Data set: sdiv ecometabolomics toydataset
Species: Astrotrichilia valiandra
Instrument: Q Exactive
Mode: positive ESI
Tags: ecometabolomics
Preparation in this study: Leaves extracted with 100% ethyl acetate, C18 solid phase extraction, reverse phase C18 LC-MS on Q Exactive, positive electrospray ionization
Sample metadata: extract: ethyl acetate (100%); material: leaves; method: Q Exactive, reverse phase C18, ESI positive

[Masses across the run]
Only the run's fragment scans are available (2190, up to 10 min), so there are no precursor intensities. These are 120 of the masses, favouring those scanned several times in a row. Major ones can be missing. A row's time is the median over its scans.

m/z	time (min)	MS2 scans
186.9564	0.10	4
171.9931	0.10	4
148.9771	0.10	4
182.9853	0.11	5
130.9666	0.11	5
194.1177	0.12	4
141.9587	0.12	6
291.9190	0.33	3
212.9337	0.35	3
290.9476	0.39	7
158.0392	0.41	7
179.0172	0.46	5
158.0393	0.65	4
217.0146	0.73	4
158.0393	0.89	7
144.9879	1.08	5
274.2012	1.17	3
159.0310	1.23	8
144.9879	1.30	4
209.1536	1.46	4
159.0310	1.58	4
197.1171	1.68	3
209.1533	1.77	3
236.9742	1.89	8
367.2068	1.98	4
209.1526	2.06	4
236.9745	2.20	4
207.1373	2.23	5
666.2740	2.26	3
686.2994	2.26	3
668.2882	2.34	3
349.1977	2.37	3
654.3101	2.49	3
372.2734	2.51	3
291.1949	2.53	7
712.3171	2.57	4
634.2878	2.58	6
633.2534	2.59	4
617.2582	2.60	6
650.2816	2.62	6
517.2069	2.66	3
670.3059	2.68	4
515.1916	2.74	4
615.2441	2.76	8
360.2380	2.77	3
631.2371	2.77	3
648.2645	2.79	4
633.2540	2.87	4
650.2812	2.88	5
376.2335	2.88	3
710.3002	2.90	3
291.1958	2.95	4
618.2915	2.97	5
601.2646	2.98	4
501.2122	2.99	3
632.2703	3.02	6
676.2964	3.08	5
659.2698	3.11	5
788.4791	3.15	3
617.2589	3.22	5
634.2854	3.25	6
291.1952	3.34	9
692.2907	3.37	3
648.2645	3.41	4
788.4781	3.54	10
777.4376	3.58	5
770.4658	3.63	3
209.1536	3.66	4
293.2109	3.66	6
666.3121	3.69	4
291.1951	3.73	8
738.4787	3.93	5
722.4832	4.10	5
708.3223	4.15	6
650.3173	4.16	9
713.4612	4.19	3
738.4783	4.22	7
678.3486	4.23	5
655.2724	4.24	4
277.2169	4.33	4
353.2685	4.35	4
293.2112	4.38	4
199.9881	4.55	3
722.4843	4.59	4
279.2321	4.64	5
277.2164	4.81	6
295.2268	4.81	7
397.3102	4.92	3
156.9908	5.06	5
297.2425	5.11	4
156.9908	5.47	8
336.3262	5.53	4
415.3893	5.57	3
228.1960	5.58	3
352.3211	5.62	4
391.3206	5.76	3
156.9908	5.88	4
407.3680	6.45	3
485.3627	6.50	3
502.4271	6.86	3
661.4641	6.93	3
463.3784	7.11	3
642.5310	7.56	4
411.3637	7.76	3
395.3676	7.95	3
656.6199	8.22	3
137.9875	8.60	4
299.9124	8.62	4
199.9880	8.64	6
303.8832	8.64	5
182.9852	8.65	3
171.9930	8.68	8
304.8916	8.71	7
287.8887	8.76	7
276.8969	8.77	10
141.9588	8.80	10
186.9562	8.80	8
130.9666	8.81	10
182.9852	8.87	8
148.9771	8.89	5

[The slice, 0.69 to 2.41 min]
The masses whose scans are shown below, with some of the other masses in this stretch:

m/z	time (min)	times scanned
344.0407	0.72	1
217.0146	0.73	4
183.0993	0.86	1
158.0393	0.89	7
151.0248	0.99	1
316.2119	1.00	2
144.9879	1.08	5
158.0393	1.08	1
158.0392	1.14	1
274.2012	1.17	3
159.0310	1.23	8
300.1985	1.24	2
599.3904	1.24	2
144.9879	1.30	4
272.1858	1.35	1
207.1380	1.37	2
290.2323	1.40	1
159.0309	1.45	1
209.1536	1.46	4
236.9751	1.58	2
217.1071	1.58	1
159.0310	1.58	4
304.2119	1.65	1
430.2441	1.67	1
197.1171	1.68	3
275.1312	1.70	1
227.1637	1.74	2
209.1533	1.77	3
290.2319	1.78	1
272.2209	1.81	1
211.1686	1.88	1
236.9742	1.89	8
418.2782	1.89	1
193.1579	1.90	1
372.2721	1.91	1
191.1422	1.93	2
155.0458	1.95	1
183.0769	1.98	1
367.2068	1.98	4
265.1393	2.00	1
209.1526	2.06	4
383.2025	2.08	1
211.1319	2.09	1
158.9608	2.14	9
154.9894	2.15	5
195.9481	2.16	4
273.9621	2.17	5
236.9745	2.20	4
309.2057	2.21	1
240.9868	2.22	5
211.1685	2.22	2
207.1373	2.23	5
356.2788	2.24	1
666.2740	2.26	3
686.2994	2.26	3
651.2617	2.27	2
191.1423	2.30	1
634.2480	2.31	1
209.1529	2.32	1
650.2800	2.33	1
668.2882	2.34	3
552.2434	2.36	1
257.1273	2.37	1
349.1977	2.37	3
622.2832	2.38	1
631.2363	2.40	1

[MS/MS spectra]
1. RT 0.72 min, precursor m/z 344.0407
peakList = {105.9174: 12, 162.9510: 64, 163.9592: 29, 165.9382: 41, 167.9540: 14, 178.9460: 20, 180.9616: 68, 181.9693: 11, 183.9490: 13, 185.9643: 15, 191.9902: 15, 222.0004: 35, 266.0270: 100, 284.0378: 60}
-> Reads as inorganic or metal-containing ion. (p = 0.65)

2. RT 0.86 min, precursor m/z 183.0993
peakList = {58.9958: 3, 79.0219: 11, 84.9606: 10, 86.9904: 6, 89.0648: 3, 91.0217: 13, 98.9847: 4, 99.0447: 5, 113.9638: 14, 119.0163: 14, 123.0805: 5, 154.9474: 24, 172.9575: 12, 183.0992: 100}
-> Not annotated.

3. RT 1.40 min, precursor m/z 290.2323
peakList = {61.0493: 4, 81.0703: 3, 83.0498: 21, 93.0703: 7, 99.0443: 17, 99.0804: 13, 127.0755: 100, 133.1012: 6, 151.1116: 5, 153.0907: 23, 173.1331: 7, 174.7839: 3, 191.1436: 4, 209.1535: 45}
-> Ion formula probably C15H32NO4+. (p = 0.74).
Peak assignments:
  209.1535: C13H21O2+
  191.1436: C13H19O+
  173.1331: C13H17+
  153.0907: C9H13O2+
  151.1116: C10H15O+
  133.1012: C10H13+
  127.0755: C7H11O2+
  99.0804: C6H11O+
  99.0443: C5H7O2+
  93.0703: C7H9+
  83.0498: C5H7O+

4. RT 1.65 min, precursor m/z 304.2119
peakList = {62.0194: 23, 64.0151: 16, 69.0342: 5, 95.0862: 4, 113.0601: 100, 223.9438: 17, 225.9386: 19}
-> By mass alone: 113.0601 C6H9O2+, 69.0342 C4H5O+. Tentative formulas, best first: C15H30NO5+ 0.28.

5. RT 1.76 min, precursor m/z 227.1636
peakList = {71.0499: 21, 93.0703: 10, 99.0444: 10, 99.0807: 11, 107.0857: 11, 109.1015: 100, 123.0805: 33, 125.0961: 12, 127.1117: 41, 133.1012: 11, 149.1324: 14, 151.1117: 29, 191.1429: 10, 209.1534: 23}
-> The ion is C13H23O3+. (p = 1.00).
Peak assignments:
  209.1534: C13H21O2+ loss of H2O
  191.1429: C13H19O+ loss of 2 H2O
  151.1117: C10H15O+ loss of C3H8O2
  149.1324: C11H17+ loss of C2H6O3
  133.1012: C10H13+
  127.1117: C8H15O+
  125.0961: C8H13O+
  123.0805: C8H11O+
  109.1015: C8H13+
  107.0857: C8H11+
  99.0807: C6H11O+
  99.0444: C5H7O2+
  93.0703: C7H9+
  71.0499: C4H7O+

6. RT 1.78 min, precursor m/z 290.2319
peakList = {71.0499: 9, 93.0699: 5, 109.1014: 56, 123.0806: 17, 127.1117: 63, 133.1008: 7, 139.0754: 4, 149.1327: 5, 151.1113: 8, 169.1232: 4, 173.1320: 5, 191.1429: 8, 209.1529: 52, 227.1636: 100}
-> Ion formula probably C15H32NO4+.

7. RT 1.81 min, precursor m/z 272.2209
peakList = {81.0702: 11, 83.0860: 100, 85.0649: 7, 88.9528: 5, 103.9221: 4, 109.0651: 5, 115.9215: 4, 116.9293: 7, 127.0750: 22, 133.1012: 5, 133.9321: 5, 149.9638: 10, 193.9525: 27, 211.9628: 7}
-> Ion formula probably C15H30NO3+. A better scan would help confirm this. (p = 0.77).
Peak assignments:
  133.1012: C10H13+
  127.0750: C7H11O2+
  109.0651: C7H9O+
  85.0649: C5H9O+
  83.0860: C6H11+
  81.0702: C6H9+

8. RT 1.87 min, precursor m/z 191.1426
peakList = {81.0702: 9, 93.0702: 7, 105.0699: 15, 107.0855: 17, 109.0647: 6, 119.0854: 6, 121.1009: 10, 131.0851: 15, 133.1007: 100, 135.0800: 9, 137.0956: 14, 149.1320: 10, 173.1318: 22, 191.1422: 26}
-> Ion C13H19O+, likely [M+H-H2O]+ of C13H20O2; structure open. A better scan would help confirm this. (p = 0.71).
Peak assignments:
  191.1422: C13H19O+ (precursor)
  135.0800: C9H11O+ loss of C4H8
  133.1007: C10H13+ loss of C3H6O
  131.0851: C10H11+ loss of C3H8O
  121.1009: C9H13+ loss of C4H6O
  119.0854: C9H11+ loss of C4H8O
  109.0647: C7H9O+ loss of C6H10
  107.0855: C8H11+ loss of C5H8O
  105.0699: C8H9+ loss of C5H10O
  93.0702: C7H9+ loss of C6H10O
  81.0702: C6H9+

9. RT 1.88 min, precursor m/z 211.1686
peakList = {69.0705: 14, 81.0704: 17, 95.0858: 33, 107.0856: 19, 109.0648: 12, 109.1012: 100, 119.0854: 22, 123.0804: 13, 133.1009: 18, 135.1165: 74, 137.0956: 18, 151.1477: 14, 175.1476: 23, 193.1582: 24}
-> Ion C13H23O2+, likely [M+H]+ of C13H22O2; structure open. (p = 0.83).
Peak assignments:
  151.1477: C11H19+ loss of C2H4O2
  137.0956: C9H13O+ loss of C4H10O
  135.1165: C10H15+ loss of C3H8O2
  133.1009: C10H13+
  123.0804: C8H11O+ loss of C5H12O
  109.1012: C8H13+
  109.0648: C7H9O+
  107.0856: C8H11+
  95.0858: C7H11+
  81.0704: C6H9+
  69.0705: C5H9+

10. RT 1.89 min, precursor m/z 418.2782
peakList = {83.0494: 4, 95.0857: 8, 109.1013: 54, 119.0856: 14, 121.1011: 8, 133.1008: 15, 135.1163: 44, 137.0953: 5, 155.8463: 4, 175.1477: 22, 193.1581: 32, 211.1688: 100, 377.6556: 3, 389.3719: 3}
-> By mass alone: 121.1011 C9H13+, 119.0856 C9H11+, 109.1013 C8H13+, 95.0857 C7H11+.

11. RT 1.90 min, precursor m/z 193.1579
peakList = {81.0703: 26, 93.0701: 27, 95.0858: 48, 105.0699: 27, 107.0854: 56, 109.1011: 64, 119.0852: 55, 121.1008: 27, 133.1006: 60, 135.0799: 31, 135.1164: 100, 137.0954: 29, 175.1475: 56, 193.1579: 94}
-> Elutes with scan 9, and the two masses fit one molecule, C13H22O2, as [M+H]+ there and [M+H-H2O]+ here. That would make the ion C13H21O+.
Peak assignments:
  193.1579: C13H21O+ (precursor)
  135.1164: C10H15+ loss of C3H6O
  135.0799: C9H11O+ loss of C4H10
  133.1006: C10H13+ loss of C3H8O
  121.1008: C9H13+ loss of C4H8O
  119.0852: C9H11+ loss of C4H10O
  109.1011: C8H13+ loss of C5H8O
  107.0854: C8H11+ loss of C5H10O
  105.0699: C8H9+ loss of C5H12O
  95.0858: C7H11+ loss of C6H10O
  93.0701: C7H9+
  81.0703: C6H9+
Candidates for C13H20O [M+H]+, with the chance of each:
  Ionone, CC(=O)C=CC1C(C)=CCCC1(C)C, p=0.10
  beta-ionone, CC(=O)C=CC1=C(C)CCCC1(C)C, p=0.09
  Myrac aldehyde, CC(C)=CCCC1=CCC(C=O)CC1, p=0.04
  none of these, p=0.77

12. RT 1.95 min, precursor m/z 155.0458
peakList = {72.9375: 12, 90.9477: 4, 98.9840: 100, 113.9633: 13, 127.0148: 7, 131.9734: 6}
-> [M+H]+ of C4H11O4P: Diethyl hydrogen phosphate, CCOP(=O)(O)OCC. (p = 0.90).
Peak assignments:
  98.9840: H4O4P+ loss of C4H8
Candidates for C4H11O4P [M+H]+, with the chance of each:
  Diethyl hydrogen phosphate, CCOP(=O)(O)OCC, p=0.90
  none of these, p=0.10

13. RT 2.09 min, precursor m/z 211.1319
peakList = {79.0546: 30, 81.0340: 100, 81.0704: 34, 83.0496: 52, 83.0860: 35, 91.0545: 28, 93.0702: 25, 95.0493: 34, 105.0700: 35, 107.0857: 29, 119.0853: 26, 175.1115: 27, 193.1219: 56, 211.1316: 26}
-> The ion is C12H19O3+. (p = 1.00).
Peak assignments:
  211.1316: C12H19O3+ (precursor)
  175.1115: C12H15O+ loss of 2 H2O
  119.0853: C9H11+ loss of C3H8O3
  107.0857: C8H11+
  105.0700: C8H9+
  95.0493: C6H7O+
  93.0702: C7H9+
  91.0545: C7H7+
  83.0860: C6H11+
  83.0496: C5H7O+
  81.0704: C6H9+
  81.0340: C5H5O+
  79.0546: C6H7+
Candidates for C12H18O3 [M+H]+, with the chance of each:
  2-furan-octanoic acid, O=C(O)CCCCCCCc1ccco1, p=0.29
  none of these, p=0.71

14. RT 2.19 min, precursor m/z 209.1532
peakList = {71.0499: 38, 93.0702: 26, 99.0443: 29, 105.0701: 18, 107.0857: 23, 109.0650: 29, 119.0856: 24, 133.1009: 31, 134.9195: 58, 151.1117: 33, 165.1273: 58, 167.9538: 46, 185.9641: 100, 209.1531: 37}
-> The ion is C13H21O2+. (p = 0.99).
Peak assignments:
  209.1531: C13H21O2+ (precursor)
  165.1273: C11H17O+ loss of C2H4O
  151.1117: C10H15O+ loss of C3H6O
  133.1009: C10H13+ loss of C3H8O2
  119.0856: C9H11+ loss of C4H10O2
  109.0650: C7H9O+
  107.0857: C8H11+
  105.0701: C8H9+
  99.0443: C5H7O2+
  93.0702: C7H9+
  71.0499: C4H7O+

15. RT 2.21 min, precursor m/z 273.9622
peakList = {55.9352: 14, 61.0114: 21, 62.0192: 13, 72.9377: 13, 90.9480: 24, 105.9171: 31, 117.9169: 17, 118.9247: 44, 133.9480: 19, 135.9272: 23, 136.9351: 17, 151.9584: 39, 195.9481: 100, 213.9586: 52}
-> Reads as inorganic or metal-containing ion. (p = 0.80)

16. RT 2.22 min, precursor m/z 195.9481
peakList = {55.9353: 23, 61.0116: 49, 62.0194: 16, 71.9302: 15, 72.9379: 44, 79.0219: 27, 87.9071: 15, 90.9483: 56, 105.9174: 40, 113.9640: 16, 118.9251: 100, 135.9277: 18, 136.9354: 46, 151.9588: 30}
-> Reads as inorganic or metal-containing ion. (p = 0.80)

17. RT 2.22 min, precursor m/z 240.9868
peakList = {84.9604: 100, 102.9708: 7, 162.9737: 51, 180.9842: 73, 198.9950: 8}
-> Reads as inorganic or metal-containing ion. (p = 0.80)

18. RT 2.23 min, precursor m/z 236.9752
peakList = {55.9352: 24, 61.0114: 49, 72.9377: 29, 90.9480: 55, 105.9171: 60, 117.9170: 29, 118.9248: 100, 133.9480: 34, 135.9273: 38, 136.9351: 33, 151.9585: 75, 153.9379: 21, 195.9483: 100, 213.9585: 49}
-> Reads as inorganic or metal-containing ion. (p = 0.80)

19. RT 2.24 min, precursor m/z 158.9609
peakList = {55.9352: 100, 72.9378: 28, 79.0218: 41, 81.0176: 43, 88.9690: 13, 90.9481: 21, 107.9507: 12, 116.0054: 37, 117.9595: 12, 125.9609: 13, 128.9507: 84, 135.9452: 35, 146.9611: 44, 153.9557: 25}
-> Reads as inorganic or metal-containing ion. (p = 0.80)

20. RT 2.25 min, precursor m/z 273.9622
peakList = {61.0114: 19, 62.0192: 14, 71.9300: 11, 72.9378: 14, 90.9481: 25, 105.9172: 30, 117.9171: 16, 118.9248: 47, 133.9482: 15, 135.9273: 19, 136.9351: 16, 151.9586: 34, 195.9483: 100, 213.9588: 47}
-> Reads as inorganic or metal-containing ion. (p = 0.80)

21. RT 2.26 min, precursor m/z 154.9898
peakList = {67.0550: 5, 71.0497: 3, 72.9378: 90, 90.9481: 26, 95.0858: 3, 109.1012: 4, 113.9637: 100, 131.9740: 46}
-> Reads as inorganic or metal-containing ion. (p = 0.80)

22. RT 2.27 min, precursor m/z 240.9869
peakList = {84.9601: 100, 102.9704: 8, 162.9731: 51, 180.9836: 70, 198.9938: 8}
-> Reads as inorganic or metal-containing ion. (p = 0.80)

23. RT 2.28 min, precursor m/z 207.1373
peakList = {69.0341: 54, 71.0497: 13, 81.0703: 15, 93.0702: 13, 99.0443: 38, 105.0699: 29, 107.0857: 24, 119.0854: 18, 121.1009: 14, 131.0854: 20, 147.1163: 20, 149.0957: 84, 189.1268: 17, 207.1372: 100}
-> The ion is C13H19O2+. (p = 0.99).
Peak assignments:
  207.1372: C13H19O2+ (precursor)
  149.0957: C10H13O+ loss of C3H6O
  131.0854: C10H11+ loss of C3H8O2
  121.1009: C9H13+ loss of C4H6O2
  119.0854: C9H11+ loss of C4H8O2
  107.0857: C8H11+
  105.0699: C8H9+
  99.0443: C5H7O2+
  93.0702: C7H9+
  81.0703: C6H9+
  71.0497: C4H7O+
  69.0341: C4H5O+

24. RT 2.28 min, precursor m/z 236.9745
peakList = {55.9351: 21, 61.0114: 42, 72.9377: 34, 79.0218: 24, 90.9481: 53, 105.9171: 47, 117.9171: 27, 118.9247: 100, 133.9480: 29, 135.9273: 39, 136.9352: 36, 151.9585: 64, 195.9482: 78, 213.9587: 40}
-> Reads as inorganic or metal-containing ion. (p = 0.80)

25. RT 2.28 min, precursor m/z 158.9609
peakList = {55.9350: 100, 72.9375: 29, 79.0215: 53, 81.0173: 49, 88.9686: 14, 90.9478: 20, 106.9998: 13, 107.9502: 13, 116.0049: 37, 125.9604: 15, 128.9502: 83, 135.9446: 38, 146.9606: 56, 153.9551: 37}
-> Reads as inorganic or metal-containing ion. (p = 0.80)

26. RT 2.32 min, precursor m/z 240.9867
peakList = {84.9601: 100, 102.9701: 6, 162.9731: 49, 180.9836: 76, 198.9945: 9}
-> Reads as inorganic or metal-containing ion. (p = 0.80)

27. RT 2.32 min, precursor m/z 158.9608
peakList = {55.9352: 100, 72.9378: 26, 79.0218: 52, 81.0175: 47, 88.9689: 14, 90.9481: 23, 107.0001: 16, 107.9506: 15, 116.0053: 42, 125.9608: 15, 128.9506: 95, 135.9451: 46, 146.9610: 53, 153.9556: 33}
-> Reads as inorganic or metal-containing ion. (p = 0.80)

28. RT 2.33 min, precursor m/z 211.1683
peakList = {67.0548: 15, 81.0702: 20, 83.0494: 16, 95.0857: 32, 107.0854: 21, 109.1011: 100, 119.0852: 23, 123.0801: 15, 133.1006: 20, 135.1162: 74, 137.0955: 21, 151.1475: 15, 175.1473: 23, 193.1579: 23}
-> Ion C13H23O2+, likely [M+H]+ of C13H22O2; structure open. (p = 0.83).
Peak assignments:
  123.0801: C8H11O+ loss of C5H12O
  109.1011: C8H13+
  107.0854: C8H11+
  95.0857: C7H11+
  83.0494: C5H7O+
  81.0702: C6H9+
  67.0548: C5H7+

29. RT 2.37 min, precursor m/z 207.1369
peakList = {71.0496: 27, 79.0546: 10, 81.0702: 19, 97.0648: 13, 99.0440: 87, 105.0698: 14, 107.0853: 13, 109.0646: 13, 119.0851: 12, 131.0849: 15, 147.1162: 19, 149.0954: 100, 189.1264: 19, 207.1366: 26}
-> The ion is C13H19O2+. (p = 0.99).
Peak assignments:
  207.1366: C13H19O2+ (precursor)
  119.0851: C9H11+ loss of C4H8O2
  109.0646: C7H9O+ loss of C6H10O
  107.0853: C8H11+
  105.0698: C8H9+
  99.0440: C5H7O2+
  97.0648: C6H9O+
  81.0702: C6H9+
  79.0546: C6H7+
  71.0496: C4H7O+

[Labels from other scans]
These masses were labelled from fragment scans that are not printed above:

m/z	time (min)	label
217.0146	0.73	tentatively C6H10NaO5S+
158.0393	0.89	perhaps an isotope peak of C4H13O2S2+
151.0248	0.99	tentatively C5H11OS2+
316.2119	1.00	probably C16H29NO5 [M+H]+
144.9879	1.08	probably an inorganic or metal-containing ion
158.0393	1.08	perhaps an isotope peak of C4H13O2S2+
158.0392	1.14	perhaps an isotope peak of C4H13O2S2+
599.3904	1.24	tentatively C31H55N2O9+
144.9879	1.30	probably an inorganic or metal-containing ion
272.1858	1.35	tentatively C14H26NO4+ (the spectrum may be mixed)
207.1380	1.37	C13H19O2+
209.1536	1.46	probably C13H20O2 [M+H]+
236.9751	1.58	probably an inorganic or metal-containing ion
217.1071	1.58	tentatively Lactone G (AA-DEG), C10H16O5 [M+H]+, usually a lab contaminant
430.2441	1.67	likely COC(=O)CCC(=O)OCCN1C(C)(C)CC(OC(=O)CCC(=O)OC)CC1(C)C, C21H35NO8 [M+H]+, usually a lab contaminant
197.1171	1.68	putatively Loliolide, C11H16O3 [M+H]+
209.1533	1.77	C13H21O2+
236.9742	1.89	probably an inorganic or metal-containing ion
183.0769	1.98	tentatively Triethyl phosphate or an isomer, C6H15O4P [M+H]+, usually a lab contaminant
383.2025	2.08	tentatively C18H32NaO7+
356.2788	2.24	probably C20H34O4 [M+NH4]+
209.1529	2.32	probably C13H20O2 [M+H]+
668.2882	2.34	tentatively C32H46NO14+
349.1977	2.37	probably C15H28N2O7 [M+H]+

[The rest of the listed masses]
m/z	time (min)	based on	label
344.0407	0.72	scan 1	probably an inorganic or metal-containing ion
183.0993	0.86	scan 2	no label
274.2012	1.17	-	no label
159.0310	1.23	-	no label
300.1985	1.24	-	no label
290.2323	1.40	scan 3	tentatively C15H32NO4+
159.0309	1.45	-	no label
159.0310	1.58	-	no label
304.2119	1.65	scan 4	no label
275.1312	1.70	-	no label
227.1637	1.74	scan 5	C13H23O3+
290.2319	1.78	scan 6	tentatively C15H32NO4+
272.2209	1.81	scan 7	tentatively C15H30NO3+
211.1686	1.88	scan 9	probably C13H22O2 [M+H]+
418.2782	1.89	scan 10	no label
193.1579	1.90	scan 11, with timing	probably [M+H-H2O]+ of the molecule that gives 211.1686 (C13H22O2)
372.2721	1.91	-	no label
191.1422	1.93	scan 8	probably C13H20O2 [M+H-H2O]+
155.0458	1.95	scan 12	Diethyl hydrogen phosphate, C4H11O4P [M+H]+, usually a lab contaminant
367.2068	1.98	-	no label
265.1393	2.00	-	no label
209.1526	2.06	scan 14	C13H21O2+
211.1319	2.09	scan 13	C12H19O3+
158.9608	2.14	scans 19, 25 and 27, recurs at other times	probably an inorganic or metal-containing ion (perhaps background, or a peak's tail)
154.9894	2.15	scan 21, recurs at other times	probably an inorganic or metal-containing ion (perhaps background, or a peak's tail)
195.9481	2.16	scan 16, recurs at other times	probably an inorganic or metal-containing ion (perhaps background, or a peak's tail)
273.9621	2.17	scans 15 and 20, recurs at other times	probably an inorganic or metal-containing ion (perhaps background, or a peak's tail)
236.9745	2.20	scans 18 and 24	probably an inorganic or metal-containing ion
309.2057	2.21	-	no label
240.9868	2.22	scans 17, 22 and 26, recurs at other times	probably an inorganic or metal-containing ion (perhaps background, or a peak's tail)
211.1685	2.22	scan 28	probably C13H22O2 [M+H]+
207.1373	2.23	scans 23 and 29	C13H19O2+
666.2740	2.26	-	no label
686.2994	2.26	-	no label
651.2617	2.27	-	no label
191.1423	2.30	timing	probably [M+H-H2O]+ of the molecule that gives 209.1529 (C13H20O2)
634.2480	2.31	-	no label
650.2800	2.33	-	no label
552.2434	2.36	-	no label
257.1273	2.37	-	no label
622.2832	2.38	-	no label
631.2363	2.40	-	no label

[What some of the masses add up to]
- At 1.88 min, 2 masses probably come from one molecule, C13H22O2: 211.1686 [M+H]+ and 193.1579 [M+H-H2O]+.
- At 2.32 min, 2 masses probably come from one molecule, C13H20O2: 209.1529 [M+H]+ and 191.1423 [M+H-H2O]+.